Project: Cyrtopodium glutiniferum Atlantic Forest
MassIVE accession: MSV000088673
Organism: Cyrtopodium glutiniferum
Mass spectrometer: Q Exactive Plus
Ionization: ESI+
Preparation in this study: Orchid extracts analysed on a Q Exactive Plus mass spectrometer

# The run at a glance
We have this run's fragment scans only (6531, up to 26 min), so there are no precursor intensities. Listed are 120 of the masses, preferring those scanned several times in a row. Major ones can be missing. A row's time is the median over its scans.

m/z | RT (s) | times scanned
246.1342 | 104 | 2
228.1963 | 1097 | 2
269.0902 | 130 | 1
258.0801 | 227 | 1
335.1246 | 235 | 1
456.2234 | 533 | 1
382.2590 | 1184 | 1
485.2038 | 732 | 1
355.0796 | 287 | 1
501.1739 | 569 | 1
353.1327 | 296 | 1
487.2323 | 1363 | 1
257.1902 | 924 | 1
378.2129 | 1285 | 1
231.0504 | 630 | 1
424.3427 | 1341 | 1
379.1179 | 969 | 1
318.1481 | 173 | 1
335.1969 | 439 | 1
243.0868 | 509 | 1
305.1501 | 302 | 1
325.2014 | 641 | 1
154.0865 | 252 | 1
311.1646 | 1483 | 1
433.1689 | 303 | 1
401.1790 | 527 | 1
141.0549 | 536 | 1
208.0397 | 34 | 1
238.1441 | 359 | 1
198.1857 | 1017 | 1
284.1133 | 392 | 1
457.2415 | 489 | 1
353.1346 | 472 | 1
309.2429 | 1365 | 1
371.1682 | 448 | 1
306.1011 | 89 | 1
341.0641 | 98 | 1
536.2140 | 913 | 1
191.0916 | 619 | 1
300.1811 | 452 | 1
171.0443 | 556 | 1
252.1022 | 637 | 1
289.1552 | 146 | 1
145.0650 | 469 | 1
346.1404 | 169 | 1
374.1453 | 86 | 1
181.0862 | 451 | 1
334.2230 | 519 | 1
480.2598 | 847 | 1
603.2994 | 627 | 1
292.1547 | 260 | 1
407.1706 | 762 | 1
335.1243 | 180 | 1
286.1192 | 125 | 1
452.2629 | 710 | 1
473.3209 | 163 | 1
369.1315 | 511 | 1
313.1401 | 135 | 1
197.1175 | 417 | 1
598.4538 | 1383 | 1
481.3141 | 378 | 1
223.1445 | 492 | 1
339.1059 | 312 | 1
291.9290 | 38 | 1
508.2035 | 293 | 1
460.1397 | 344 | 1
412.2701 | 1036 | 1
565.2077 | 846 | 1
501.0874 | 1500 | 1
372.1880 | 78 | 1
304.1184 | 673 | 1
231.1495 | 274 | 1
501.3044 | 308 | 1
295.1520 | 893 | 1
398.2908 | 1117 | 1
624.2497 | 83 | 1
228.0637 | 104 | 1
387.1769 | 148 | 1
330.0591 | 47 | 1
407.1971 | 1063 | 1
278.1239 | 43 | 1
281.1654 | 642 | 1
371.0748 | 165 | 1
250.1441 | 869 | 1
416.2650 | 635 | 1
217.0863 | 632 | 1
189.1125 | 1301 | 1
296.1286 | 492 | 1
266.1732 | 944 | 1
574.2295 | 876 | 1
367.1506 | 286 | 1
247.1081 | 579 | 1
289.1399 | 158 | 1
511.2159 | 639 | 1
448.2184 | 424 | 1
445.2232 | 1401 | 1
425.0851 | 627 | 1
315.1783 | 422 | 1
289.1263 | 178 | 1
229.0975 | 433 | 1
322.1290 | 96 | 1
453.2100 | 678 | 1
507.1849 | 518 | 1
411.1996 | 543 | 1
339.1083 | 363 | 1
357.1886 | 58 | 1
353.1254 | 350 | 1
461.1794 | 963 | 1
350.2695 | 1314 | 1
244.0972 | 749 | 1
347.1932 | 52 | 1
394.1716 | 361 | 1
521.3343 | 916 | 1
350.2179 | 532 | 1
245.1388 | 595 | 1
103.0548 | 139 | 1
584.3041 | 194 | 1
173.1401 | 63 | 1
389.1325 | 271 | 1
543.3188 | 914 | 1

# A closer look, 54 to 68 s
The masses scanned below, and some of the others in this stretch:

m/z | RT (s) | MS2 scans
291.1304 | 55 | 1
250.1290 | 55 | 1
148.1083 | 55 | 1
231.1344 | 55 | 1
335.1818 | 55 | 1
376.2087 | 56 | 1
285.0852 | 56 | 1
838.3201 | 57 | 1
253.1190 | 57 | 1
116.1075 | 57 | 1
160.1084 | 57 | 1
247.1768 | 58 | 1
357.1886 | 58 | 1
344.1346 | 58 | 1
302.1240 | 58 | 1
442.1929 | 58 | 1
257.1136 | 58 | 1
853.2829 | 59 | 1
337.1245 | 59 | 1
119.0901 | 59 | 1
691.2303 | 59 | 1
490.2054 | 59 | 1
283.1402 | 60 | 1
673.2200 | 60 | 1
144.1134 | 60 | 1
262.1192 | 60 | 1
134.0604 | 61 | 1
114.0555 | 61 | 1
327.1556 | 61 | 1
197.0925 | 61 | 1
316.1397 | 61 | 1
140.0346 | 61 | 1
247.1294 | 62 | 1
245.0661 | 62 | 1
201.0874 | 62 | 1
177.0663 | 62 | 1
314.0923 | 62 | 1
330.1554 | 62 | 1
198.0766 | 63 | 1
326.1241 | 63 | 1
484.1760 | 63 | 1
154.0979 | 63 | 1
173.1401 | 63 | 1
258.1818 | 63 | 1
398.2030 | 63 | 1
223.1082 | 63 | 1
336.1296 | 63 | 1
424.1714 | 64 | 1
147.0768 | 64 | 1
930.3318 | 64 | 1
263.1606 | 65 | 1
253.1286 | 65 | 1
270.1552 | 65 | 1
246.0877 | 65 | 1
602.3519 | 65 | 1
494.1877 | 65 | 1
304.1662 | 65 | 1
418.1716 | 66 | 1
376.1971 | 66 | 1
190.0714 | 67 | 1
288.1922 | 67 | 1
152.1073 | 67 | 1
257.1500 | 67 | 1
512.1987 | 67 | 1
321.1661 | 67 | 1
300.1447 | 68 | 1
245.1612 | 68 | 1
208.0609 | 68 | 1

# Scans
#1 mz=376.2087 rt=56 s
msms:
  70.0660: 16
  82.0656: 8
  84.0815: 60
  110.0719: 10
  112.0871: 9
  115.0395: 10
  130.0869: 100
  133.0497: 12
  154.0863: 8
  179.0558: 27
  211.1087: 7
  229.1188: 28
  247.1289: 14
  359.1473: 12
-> By mass alone: 130.0869 C6H12NO2+, 115.0395 C5H7O3+, 112.0871 C5H10N3+, 110.0719 C5H8N3+, 84.0815 C5H10N+, 82.0656 C5H8N+, 70.0660 C4H8N+. Commonly read as 84.0815 (lysine or pipecolate immonium), 70.0660 (proline immonium), though other structures fit. Ranked ion formulas (unconfirmed): C16H30N3O7+, score 0.41. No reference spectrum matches.

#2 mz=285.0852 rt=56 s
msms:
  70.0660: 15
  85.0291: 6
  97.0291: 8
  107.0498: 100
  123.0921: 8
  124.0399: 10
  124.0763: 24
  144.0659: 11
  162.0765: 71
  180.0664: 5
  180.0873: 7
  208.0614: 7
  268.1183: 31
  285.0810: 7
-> Precursor loses C2H8NO4P to 144.0659. By mass alone: 144.0659 C6H10NO3+, 124.0763 C7H10NO+, 124.0399 C6H6NO2+, 123.0921 C7H11N2+, 107.0498 C7H7O+, 97.0291 C5H5O2+, 85.0291 C4H5O2+. No confident formula. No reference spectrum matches.

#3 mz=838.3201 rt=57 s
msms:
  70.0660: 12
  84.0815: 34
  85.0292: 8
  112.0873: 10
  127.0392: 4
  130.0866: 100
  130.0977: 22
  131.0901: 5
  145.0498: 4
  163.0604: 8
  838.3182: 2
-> By mass alone: 130.0866 C6H12NO2+, 112.0873 C5H10N3+, 85.0292 C4H5O2+, 84.0815 C5H10N+, 70.0660 C4H8N+. Commonly read as 84.0815 (lysine or pipecolate immonium), though other structures fit. No confident formula. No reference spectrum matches.

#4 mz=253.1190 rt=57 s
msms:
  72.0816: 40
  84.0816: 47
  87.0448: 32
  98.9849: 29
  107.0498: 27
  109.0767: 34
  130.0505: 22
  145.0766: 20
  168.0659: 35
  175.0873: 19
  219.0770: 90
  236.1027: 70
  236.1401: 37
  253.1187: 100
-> Best ion formula, uncertain: C12H17N2O4+. Confidence 0.58.
Peak formulas, by exact mass:
- m/z 253.1187 C12H17N2O4+ precursor
- m/z 219.0770 C11H11N2O3+
- m/z 175.0873 C10H11N2O+
- m/z 168.0659 C8H10NO3+
- m/z 145.0766 C9H9N2+
- m/z 130.0505 C5H8NO3+
- m/z 109.0767 C6H9N2+
- m/z 107.0498 C7H7O+
- m/z 87.0448 C4H7O2+
- m/z 84.0816 C5H10N+
- m/z 72.0816 C4H10N+

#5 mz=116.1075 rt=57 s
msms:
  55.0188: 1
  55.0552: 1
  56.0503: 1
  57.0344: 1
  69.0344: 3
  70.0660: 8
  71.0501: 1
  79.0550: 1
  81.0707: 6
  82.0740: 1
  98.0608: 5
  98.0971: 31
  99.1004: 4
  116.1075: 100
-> The ion is C6H14NO+. Confidence 1.00.
Peak formulas, by exact mass:
- m/z 116.1075 C6H14NO+ precursor
- m/z 98.0971 C6H12N+
- m/z 81.0707 C6H9+
- m/z 70.0660 C4H8N+
- m/z 56.0503 C3H6N+
- m/z 55.0552 C4H7+
- m/z 55.0188 C3H3O+

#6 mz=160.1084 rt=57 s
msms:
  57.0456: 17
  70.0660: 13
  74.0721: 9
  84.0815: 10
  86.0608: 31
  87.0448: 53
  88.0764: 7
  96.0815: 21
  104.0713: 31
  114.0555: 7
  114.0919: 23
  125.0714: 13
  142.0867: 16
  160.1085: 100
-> Tentatively 4-[(N'-methylcarbamimidoyl)amino]butanoic acid, CN=C(N)NCCCC(=O)O (C6H13N3O2, [M+H]+). Confidence 0.58.
Peak formulas, by exact mass:
- m/z 160.1085 C6H14N3O2+ precursor
- m/z 125.0714 C6H9N2O+
- m/z 114.0555 C5H8NO2+
- m/z 104.0713 C4H10NO2+
- m/z 88.0764 C4H10NO+
- m/z 87.0448 C4H7O2+
- m/z 86.0608 C4H8NO+
- m/z 84.0815 C5H10N+
- m/z 70.0660 C4H8N+
- m/z 57.0456 C2H5N2+
Chance of each structure for C6H13N3O2 [M+H]+:
- 4-[(N'-methylcarbamimidoyl)amino]butanoic acid, CN=C(N)NCCCC(=O)O, p=58%
- other, p=42%

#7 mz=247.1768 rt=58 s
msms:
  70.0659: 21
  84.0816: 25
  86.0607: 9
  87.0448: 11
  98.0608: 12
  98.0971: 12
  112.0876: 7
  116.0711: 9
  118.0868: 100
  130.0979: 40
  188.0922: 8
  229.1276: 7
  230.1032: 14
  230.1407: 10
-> By mass alone: 130.0979 C5H12N3O+, 118.0868 C5H12NO2+, 116.0711 C5H10NO2+, 112.0876 C5H10N3+, 98.0971 C6H12N+, 98.0608 C5H8NO+, 86.0607 C4H8NO+, 84.0816 C5H10N+, 70.0659 C4H8N+. Commonly read as 84.0816 (lysine or pipecolate immonium), 70.0659 (proline immonium), though other structures fit. Ranked ion formulas (unconfirmed): C10H23N4O3+, score 0.39. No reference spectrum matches.

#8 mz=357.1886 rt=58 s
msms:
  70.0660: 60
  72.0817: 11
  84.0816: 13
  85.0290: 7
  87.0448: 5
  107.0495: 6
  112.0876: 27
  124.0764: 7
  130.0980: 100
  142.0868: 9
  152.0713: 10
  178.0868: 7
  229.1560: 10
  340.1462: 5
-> By mass alone: 152.0713 C8H10NO2+, 142.0868 C7H12NO2+, 130.0980 C5H12N3O+, 124.0764 C7H10NO+, 112.0876 C5H10N3+, 107.0495 C7H7O+, 85.0290 C4H5O2+, 84.0816 C5H10N+. No confident formula. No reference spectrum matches.

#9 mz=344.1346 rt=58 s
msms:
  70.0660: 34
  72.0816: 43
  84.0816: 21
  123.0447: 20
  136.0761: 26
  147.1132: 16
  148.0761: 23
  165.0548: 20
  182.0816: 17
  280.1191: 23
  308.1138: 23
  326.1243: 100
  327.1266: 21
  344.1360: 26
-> [M+H]+ of C15H21NO8; probably N-Fructosyl tyrosine, O=C(O)C(Cc1ccc(O)cc1)NCC1(O)OC(CO)C(O)C1O or a near isomer. Confidence 0.80. Class: Carboxylic acids and derivatives.
Peak formulas, by exact mass:
- m/z 344.1360 C15H22NO8+ precursor
- m/z 326.1243 C15H20NO7+
- m/z 308.1138 C15H18NO6+
- m/z 280.1191 C14H18NO5+
- m/z 182.0816 C9H12NO3+
- m/z 165.0548 C9H9O3+
- m/z 148.0761 C9H10NO+
- m/z 136.0761 C8H10NO+
- m/z 123.0447 C7H7O2+
- m/z 84.0816 C5H10N+
- m/z 72.0816 C4H10N+
- m/z 70.0660 C4H8N+
Chance of each structure for C15H21NO8 [M+H]+:
- N-Fructosyl tyrosine, O=C(O)C(Cc1ccc(O)cc1)NCC1(O)OC(CO)C(O)C1O, p=20%
- N-(1-deoxy-fructopyranos-1-yl)-tyrosine betaine, O=C(O)C(Cc1ccc(O)cc1)NCC1(O)OCC(O)C(O)C1O, p=14%
- O=C(O)C(Cc1ccc(O)cc1)NC1(CO)OC(CO)C(O)C1O, p=6%
- O=C(O)C(Cc1ccc(O)cc1)NCC(=O)C(O)C(O)C(O)CO, p=5%
- NC(Cc1ccc(O)cc1)C(=O)OCC1(O)OC(CO)C(O)C1O, p=4%
- other, p=51%

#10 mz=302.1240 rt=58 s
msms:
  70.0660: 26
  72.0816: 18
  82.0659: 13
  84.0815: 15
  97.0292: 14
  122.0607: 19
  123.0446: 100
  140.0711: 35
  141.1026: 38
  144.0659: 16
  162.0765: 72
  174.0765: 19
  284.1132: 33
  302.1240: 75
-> Tentatively O=CC(NCc1ccc(O)cc1O)C(O)C(O)C(O)CO or a related isomer (C13H19NO7, [M+H]+). Confidence 0.50.
Peak formulas, by exact mass:
- m/z 302.1240 C13H20NO7+ precursor
- m/z 174.0765 C7H12NO4+
- m/z 162.0765 C6H12NO4+
- m/z 144.0659 C6H10NO3+
- m/z 140.0711 C7H10NO2+
- m/z 123.0446 C7H7O2+
- m/z 122.0607 C7H8NO+
- m/z 97.0292 C5H5O2+
- m/z 84.0815 C5H10N+
- m/z 82.0659 C5H8N+
- m/z 72.0816 C4H10N+
- m/z 70.0660 C4H8N+
Chance of each structure for C13H19NO7 [M+H]+:
- O=CC(NCc1ccc(O)cc1O)C(O)C(O)C(O)CO, p=42%
- other, p=58%

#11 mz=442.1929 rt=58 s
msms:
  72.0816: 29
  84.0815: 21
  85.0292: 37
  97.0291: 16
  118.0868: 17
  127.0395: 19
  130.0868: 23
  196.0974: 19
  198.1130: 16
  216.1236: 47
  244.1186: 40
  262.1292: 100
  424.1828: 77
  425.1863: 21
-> The ion is C17H32NO12+. Confidence 1.00.
Peak formulas, by exact mass:
- m/z 424.1828 C17H30NO11+
- m/z 262.1292 C11H20NO6+
- m/z 244.1186 C11H18NO5+
- m/z 216.1236 C10H18NO4+
- m/z 198.1130 C10H16NO3+
- m/z 196.0974 C10H14NO3+
- m/z 130.0868 C6H12NO2+
- m/z 127.0395 C6H7O3+
- m/z 118.0868 C5H12NO2+
- m/z 97.0291 C5H5O2+
- m/z 85.0292 C4H5O2+
- m/z 84.0815 C5H10N+
- m/z 72.0816 C4H10N+

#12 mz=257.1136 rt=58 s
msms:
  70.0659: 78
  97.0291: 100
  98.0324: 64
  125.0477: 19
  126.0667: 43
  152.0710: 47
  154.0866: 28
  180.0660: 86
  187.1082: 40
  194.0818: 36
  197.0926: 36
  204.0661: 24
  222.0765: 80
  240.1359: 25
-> Likely formula C11H16N2O5 ([M+H]+, ion C11H17N2O5+). Confidence 0.79. Class: Carboxylic acids and derivatives.
Peak formulas, by exact mass:
- m/z 222.0765 C11H12NO4+
- m/z 204.0661 C11H10NO3+
- m/z 197.0926 C9H13N2O3+
- m/z 194.0818 C10H12NO3+
- m/z 187.1082 C8H15N2O3+
- m/z 180.0660 C9H10NO3+
- m/z 154.0866 C8H12NO2+
- m/z 152.0710 C8H10NO2+
- m/z 125.0477 C6H7NO2+•
- m/z 97.0291 C5H5O2+
- m/z 70.0659 C4H8N+
Chance of each structure for C11H16N2O5 [M+H]+:
- NC(=O)CCC(NCc1ccc(CO)o1)C(=O)O, p=20%
- other, p=80%

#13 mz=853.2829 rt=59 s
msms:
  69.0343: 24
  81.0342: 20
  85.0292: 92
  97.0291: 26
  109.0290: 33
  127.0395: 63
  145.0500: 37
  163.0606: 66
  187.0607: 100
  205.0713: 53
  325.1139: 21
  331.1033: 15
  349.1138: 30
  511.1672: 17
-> Best ion formula, uncertain: C32H53O26+. Confidence 0.79.
Peak formulas, by exact mass:
- m/z 511.1672 C20H31O15+
- m/z 349.1138 C14H21O10+
- m/z 331.1033 C14H19O9+
- m/z 325.1139 C12H21O10+
- m/z 205.0713 C8H13O6+
- m/z 187.0607 C8H11O5+
- m/z 163.0606 C6H11O5+
- m/z 145.0500 C6H9O4+
- m/z 127.0395 C6H7O3+
- m/z 109.0290 C6H5O2+
- m/z 97.0291 C5H5O2+
- m/z 85.0292 C4H5O2+
- m/z 81.0342 C5H5O+
- m/z 69.0343 C4H5O+

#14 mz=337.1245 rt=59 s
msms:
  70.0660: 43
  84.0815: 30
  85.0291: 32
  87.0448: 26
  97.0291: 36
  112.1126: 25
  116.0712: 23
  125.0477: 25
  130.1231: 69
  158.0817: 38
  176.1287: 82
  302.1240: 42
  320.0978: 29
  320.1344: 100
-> Precursor loses NH3 to 320.0978. By mass alone: 158.0817 C7H12NO3+, 130.1231 C7H16NO+, 116.0712 C5H10NO2+, 112.1126 C7H14N+, 97.0291 C5H5O2+, 87.0448 C4H7O2+, 85.0291 C4H5O2+, 84.0815 C5H10N+. Commonly read as 84.0815 (lysine or pipecolate immonium), though other structures fit. No confident formula. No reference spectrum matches.

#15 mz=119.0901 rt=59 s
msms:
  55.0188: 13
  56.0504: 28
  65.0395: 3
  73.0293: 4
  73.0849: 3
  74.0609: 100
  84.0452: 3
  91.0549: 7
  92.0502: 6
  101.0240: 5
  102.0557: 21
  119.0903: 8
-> No confident formula. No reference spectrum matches.

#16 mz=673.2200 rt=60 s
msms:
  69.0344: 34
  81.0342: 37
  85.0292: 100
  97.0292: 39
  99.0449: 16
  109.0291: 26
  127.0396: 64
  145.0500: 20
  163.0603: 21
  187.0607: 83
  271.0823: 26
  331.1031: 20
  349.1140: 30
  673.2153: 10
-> Likely formula C26H40O20 ([M+H]+, ion C26H41O20+). Confidence 0.75.
Peak formulas, by exact mass:
- m/z 673.2153 C26H41O20+ precursor
- m/z 349.1140 C14H21O10+
- m/z 331.1031 C14H19O9+
- m/z 271.0823 C12H15O7+
- m/z 187.0607 C8H11O5+
- m/z 163.0603 C6H11O5+
- m/z 145.0500 C6H9O4+
- m/z 127.0396 C6H7O3+
- m/z 109.0291 C6H5O2+
- m/z 99.0449 C5H7O2+
- m/z 97.0292 C5H5O2+
- m/z 85.0292 C4H5O2+
- m/z 81.0342 C5H5O+
- m/z 69.0344 C4H5O+

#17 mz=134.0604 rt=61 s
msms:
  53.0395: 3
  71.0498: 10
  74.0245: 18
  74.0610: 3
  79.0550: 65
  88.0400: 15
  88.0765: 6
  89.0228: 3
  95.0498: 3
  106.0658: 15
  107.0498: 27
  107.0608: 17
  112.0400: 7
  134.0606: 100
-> The ion is C8H8NO+. Confidence 1.00.
Peak formulas, by exact mass:
- m/z 134.0606 C8H8NO+ precursor
- m/z 107.0498 C7H7O+
- m/z 106.0658 C7H8N+
- m/z 95.0498 C6H7O+
- m/z 79.0550 C6H7+
- m/z 53.0395 C4H5+
Chance of each structure for C8H9NO2 [M+H-H2O]+:
- 1,2,3,6-Tetrahydrophthalimide, O=C1NC(=O)C2CC=CCC12, p=31%
- Phenylglycine, NC(C(=O)O)c1ccccc1, p=4%
- other, p=65%

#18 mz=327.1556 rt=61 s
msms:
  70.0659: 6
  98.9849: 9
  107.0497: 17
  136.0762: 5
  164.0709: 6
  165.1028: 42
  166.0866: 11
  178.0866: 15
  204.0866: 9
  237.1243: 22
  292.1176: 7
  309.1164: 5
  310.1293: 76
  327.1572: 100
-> The ion is C15H23N2O6+. Confidence 0.96.
Peak formulas, by exact mass:
- m/z 327.1572 C15H23N2O6+ precursor
- m/z 310.1293 C15H20NO6+
- m/z 237.1243 C12H17N2O3+
- m/z 178.0866 C10H12NO2+
- m/z 166.0866 C9H12NO2+
- m/z 165.1028 C9H13N2O+
- m/z 164.0709 C9H10NO2+
- m/z 136.0762 C8H10NO+
- m/z 107.0497 C7H7O+
- m/z 70.0659 C4H8N+

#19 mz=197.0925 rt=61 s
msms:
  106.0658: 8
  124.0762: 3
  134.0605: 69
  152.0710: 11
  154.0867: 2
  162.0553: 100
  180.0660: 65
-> The ion is C9H13N2O3+. Confidence 0.99.
Peak formulas, by exact mass:
- m/z 180.0660 C9H10NO3+
- m/z 162.0553 C9H8NO2+
- m/z 152.0710 C8H10NO2+
- m/z 134.0605 C8H8NO+
- m/z 106.0658 C7H8N+

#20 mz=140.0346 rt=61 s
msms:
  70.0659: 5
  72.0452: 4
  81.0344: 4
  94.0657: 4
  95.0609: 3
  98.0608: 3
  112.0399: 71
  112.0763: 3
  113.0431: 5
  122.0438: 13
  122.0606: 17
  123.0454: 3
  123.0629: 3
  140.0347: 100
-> Likely formula C6H5NO3 ([M+H]+, ion C6H6NO3+). Confidence 0.96.
Peak formulas, by exact mass:
- m/z 140.0347 C6H6NO3+ precursor
- m/z 112.0399 C5H6NO2+
- m/z 81.0344 C5H5O+

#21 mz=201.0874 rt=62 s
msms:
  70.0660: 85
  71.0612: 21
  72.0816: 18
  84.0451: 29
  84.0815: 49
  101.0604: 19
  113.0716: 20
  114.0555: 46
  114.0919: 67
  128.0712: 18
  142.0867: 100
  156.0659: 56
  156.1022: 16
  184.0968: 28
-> The ion is C8H13N2O4+. Confidence 0.99.
Peak formulas, by exact mass:
- m/z 156.0659 C7H10NO3+
- m/z 142.0867 C7H12NO2+
- m/z 128.0712 C6H10NO2+
- m/z 114.0919 C6H12NO+
- m/z 114.0555 C5H8NO2+
- m/z 113.0716 C5H9N2O+
- m/z 101.0604 C5H9O2+
- m/z 84.0815 C5H10N+
- m/z 84.0451 C4H6NO+
- m/z 72.0816 C4H10N+
- m/z 71.0612 C3H7N2+
- m/z 70.0660 C4H8N+

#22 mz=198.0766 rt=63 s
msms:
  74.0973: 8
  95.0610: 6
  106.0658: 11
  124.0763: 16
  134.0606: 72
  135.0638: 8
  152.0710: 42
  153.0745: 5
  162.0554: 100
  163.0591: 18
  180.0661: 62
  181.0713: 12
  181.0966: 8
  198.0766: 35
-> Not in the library, but it fragments like Caffeic acid (O=C(O)C=Cc1ccc(O)c(O)c1) offset by +17.0265 = +H3N. (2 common, 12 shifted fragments) Ion formula C9H12NO4+. The scaffold is a hypothesis.
Peak formulas, by exact mass:
- m/z 198.0766 C9H12NO4+ precursor
- m/z 180.0661 C9H10NO3+
- m/z 162.0554 C9H8NO2+
- m/z 152.0710 C8H10NO2+
- m/z 134.0606 C8H8NO+
- m/z 124.0763 C7H10NO+
- m/z 106.0658 C7H8N+

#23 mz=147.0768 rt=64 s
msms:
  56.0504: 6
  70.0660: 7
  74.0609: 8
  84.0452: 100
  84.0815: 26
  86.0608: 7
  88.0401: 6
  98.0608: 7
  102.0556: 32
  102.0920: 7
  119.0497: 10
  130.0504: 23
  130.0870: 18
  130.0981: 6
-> Likely formula C5H10N2O3 ([M+H]+, ion C5H11N2O3+). Confidence 0.76.
Peak formulas, by exact mass:
- m/z 130.0504 C5H8NO3+
- m/z 102.0556 C4H8NO2+
- m/z 88.0401 C3H6NO2+
- m/z 86.0608 C4H8NO+
- m/z 84.0452 C4H6NO+
- m/z 74.0609 C3H8NO+
- m/z 70.0660 C4H8N+
- m/z 56.0504 C3H6N+

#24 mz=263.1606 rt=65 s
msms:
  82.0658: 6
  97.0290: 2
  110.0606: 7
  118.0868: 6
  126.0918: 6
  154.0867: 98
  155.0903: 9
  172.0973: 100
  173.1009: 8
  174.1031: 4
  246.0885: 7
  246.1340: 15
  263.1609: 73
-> Likely formula C11H22N2O5 ([M+H]+, ion C11H23N2O5+). Confidence 0.87.
Peak formulas, by exact mass:
- m/z 263.1609 C11H23N2O5+ precursor
- m/z 246.1340 C11H20NO5+
- m/z 172.0973 C8H14NO3+
- m/z 154.0867 C8H12NO2+
- m/z 126.0918 C7H12NO+
- m/z 118.0868 C5H12NO2+
- m/z 110.0606 C6H8NO+
- m/z 82.0658 C5H8N+

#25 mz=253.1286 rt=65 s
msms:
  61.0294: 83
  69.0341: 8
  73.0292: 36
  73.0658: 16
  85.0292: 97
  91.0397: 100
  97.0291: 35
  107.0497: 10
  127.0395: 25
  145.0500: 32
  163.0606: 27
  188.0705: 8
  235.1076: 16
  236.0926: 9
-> Likely formula C10H20O7 ([M+H]+, ion C10H21O7+). Confidence 0.99.
Peak formulas, by exact mass:
- m/z 163.0606 C6H11O5+
- m/z 127.0395 C6H7O3+
- m/z 107.0497 C7H7O+
- m/z 97.0291 C5H5O2+
- m/z 91.0397 C3H7O3+
- m/z 85.0292 C4H5O2+
- m/z 73.0658 C4H9O+
- m/z 73.0292 C3H5O2+
- m/z 69.0341 C4H5O+
- m/z 61.0294 C2H5O2+

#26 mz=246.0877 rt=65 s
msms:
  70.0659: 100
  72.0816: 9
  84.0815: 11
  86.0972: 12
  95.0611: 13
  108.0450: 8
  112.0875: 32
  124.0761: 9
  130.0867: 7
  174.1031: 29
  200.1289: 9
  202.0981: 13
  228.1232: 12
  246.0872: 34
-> Best ion formula, uncertain: C12H12N3O3+. Confidence 0.88.
Peak formulas, by exact mass:
- m/z 246.0872 C12H12N3O3+ precursor
- m/z 202.0981 C11H12N3O+
- m/z 174.1031 C10H12N3+
- m/z 108.0450 C6H6NO+
- m/z 95.0611 C5H7N2+
- m/z 70.0659 C4H8N+

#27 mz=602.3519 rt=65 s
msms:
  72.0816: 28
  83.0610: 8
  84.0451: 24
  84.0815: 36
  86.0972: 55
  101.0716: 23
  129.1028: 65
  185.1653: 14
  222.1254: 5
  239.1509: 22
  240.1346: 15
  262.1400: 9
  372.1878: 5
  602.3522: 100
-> Likely formula C26H47N7O9 ([M+H]+, ion C26H48N7O9+). Confidence 1.00. Class: Carboxylic acids and derivatives.
Peak formulas, by exact mass:
- m/z 602.3522 C26H48N7O9+ precursor
- m/z 240.1346 C11H18N3O3+
- m/z 222.1254 C11H16N3O2+
- m/z 185.1653 C10H21N2O+
- m/z 129.1028 C6H13N2O+
- m/z 101.0716 C4H9N2O+
- m/z 86.0972 C5H12N+
- m/z 84.0815 C5H10N+
- m/z 84.0451 C4H6NO+
- m/z 83.0610 C4H7N2+
- m/z 72.0816 C4H10N+
Chance of each structure for C26H47N7O9 [M+H]+:
- CCC(C)C(N)C(=O)NC(C(=O)NC(CCC(N)=O)C(=O)NC(CCCCN)C(=O)NC(CC(=O)O)C(=O)O)C(C)C (in silico), p=12%
- other, p=88%

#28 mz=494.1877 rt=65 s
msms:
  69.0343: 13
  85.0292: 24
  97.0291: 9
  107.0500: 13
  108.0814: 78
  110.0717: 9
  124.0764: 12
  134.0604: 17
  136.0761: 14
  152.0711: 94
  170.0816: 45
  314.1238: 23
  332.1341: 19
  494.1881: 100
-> Tentatively Cc1ncc(COC2OC(CO)C(OC3OC(CO)C(O)C(O)C3O)C(O)C2O)c(CO)c1O or a related isomer (C20H31NO13, [M+H]+). Confidence 0.50.
Peak formulas, by exact mass:
- m/z 494.1881 C20H32NO13+ precursor
- m/z 170.0816 C8H12NO3+
- m/z 152.0711 C8H10NO2+
- m/z 136.0761 C8H10NO+
- m/z 134.0604 C8H8NO+
- m/z 124.0764 C7H10NO+
- m/z 108.0814 C7H10N+
- m/z 107.0500 C7H7O+
- m/z 97.0291 C5H5O2+
- m/z 85.0292 C4H5O2+
- m/z 69.0343 C4H5O+

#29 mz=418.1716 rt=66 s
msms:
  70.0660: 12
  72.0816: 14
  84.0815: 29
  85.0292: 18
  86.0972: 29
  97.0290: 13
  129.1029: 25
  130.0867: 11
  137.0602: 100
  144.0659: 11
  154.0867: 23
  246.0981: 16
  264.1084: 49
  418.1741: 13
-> Likely formula C18H27NO10 ([M+H]+, ion C18H28NO10+). Confidence 0.82.
Peak formulas, by exact mass:
- m/z 418.1741 C18H28NO10+ precursor
- m/z 264.1084 C10H18NO7+
- m/z 246.0981 C10H16NO6+
- m/z 154.0867 C8H12NO2+
- m/z 144.0659 C6H10NO3+
- m/z 137.0602 C8H9O2+
- m/z 130.0867 C6H12NO2+
- m/z 97.0290 C5H5O2+
- m/z 86.0972 C5H12N+
- m/z 85.0292 C4H5O2+
- m/z 84.0815 C5H10N+
- m/z 72.0816 C4H10N+
- m/z 70.0660 C4H8N+

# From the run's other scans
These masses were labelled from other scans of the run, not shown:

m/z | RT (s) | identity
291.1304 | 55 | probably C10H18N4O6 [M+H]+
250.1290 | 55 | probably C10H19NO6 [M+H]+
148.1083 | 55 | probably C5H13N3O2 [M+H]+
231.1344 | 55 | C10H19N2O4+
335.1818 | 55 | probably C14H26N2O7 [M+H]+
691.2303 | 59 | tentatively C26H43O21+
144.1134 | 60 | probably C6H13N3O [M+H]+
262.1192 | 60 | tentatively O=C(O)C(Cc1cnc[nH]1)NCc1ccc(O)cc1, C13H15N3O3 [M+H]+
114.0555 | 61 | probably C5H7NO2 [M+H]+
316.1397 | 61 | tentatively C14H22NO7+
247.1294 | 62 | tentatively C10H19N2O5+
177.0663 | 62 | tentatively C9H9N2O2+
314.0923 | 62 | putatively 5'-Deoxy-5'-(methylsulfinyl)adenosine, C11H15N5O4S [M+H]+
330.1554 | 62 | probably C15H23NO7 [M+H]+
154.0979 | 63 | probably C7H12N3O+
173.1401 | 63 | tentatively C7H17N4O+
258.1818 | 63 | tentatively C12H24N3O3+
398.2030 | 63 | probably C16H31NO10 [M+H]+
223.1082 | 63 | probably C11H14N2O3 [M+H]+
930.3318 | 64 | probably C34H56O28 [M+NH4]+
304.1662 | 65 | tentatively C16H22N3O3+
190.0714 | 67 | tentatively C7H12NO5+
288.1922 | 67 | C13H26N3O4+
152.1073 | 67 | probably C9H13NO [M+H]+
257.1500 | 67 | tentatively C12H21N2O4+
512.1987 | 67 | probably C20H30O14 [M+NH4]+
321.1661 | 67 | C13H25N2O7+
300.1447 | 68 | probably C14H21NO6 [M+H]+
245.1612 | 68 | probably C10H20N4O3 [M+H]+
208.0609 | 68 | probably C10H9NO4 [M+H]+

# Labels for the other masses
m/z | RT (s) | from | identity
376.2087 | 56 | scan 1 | not assigned
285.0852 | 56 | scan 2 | not assigned
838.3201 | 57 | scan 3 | not assigned
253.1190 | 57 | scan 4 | tentatively C12H17N2O4+
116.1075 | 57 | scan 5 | C6H14NO+
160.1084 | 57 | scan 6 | tentatively 4-[(N'-methylcarbamimidoyl)amino]butanoic acid, C6H13N3O2 [M+H]+
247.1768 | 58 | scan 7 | not assigned
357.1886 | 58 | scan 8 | not assigned
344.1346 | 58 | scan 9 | likely N-Fructosyl tyrosine or an isomer, C15H21NO8 [M+H]+
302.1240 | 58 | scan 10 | tentatively O=CC(NCc1ccc(O)cc1O)C(O)C(O)C(O)CO or an isomer, C13H19NO7 [M+H]+
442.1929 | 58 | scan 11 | C17H32NO12+
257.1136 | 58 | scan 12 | probably C11H16N2O5 [M+H]+
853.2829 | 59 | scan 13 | tentatively C32H53O26+
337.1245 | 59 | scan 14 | not assigned
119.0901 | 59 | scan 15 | not assigned
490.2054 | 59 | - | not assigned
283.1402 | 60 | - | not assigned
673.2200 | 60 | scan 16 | probably C26H40O20 [M+H]+
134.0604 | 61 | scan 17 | C8H8NO+
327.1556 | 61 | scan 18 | C15H23N2O6+
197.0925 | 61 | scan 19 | C9H13N2O3+
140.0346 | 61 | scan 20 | probably C6H5NO3 [M+H]+
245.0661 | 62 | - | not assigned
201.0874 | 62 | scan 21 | C8H13N2O4+
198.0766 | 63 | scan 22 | C9H12NO4+
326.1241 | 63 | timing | probably [M+H-H2O]+ of the molecule that gives 344.1346 (likely N-Fructosyl tyrosine or an isomer)
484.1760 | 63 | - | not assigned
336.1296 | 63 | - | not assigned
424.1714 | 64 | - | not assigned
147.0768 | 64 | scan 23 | probably C5H10N2O3 [M+H]+
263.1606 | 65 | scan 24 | probably C11H22N2O5 [M+H]+
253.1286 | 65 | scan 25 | probably C10H20O7 [M+H]+
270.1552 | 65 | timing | probably [M+NH4]+ of the molecule that gives 253.1286 (C10H20O7)
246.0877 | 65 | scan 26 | tentatively C12H12N3O3+
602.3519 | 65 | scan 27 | probably C26H47N7O9 [M+H]+
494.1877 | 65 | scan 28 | tentatively Cc1ncc(COC2OC(CO)C(OC3OC(CO)C(O)C(O)C3O)C(O)C2O)c(CO)c1O or an isomer, C20H31NO13 [M+H]+
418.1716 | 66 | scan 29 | probably C18H27NO10 [M+H]+
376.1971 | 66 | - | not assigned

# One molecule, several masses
- At 58 s, 2 masses probably come from one molecule, likely N-Fructosyl tyrosine or an isomer (C15H21NO8): 344.1346 [M+H]+ and 326.1241 [M+H-H2O]+.
- At 65 s, 2 masses probably come from one molecule, C10H20O7: 253.1286 [M+H]+ and 270.1552 [M+NH4]+.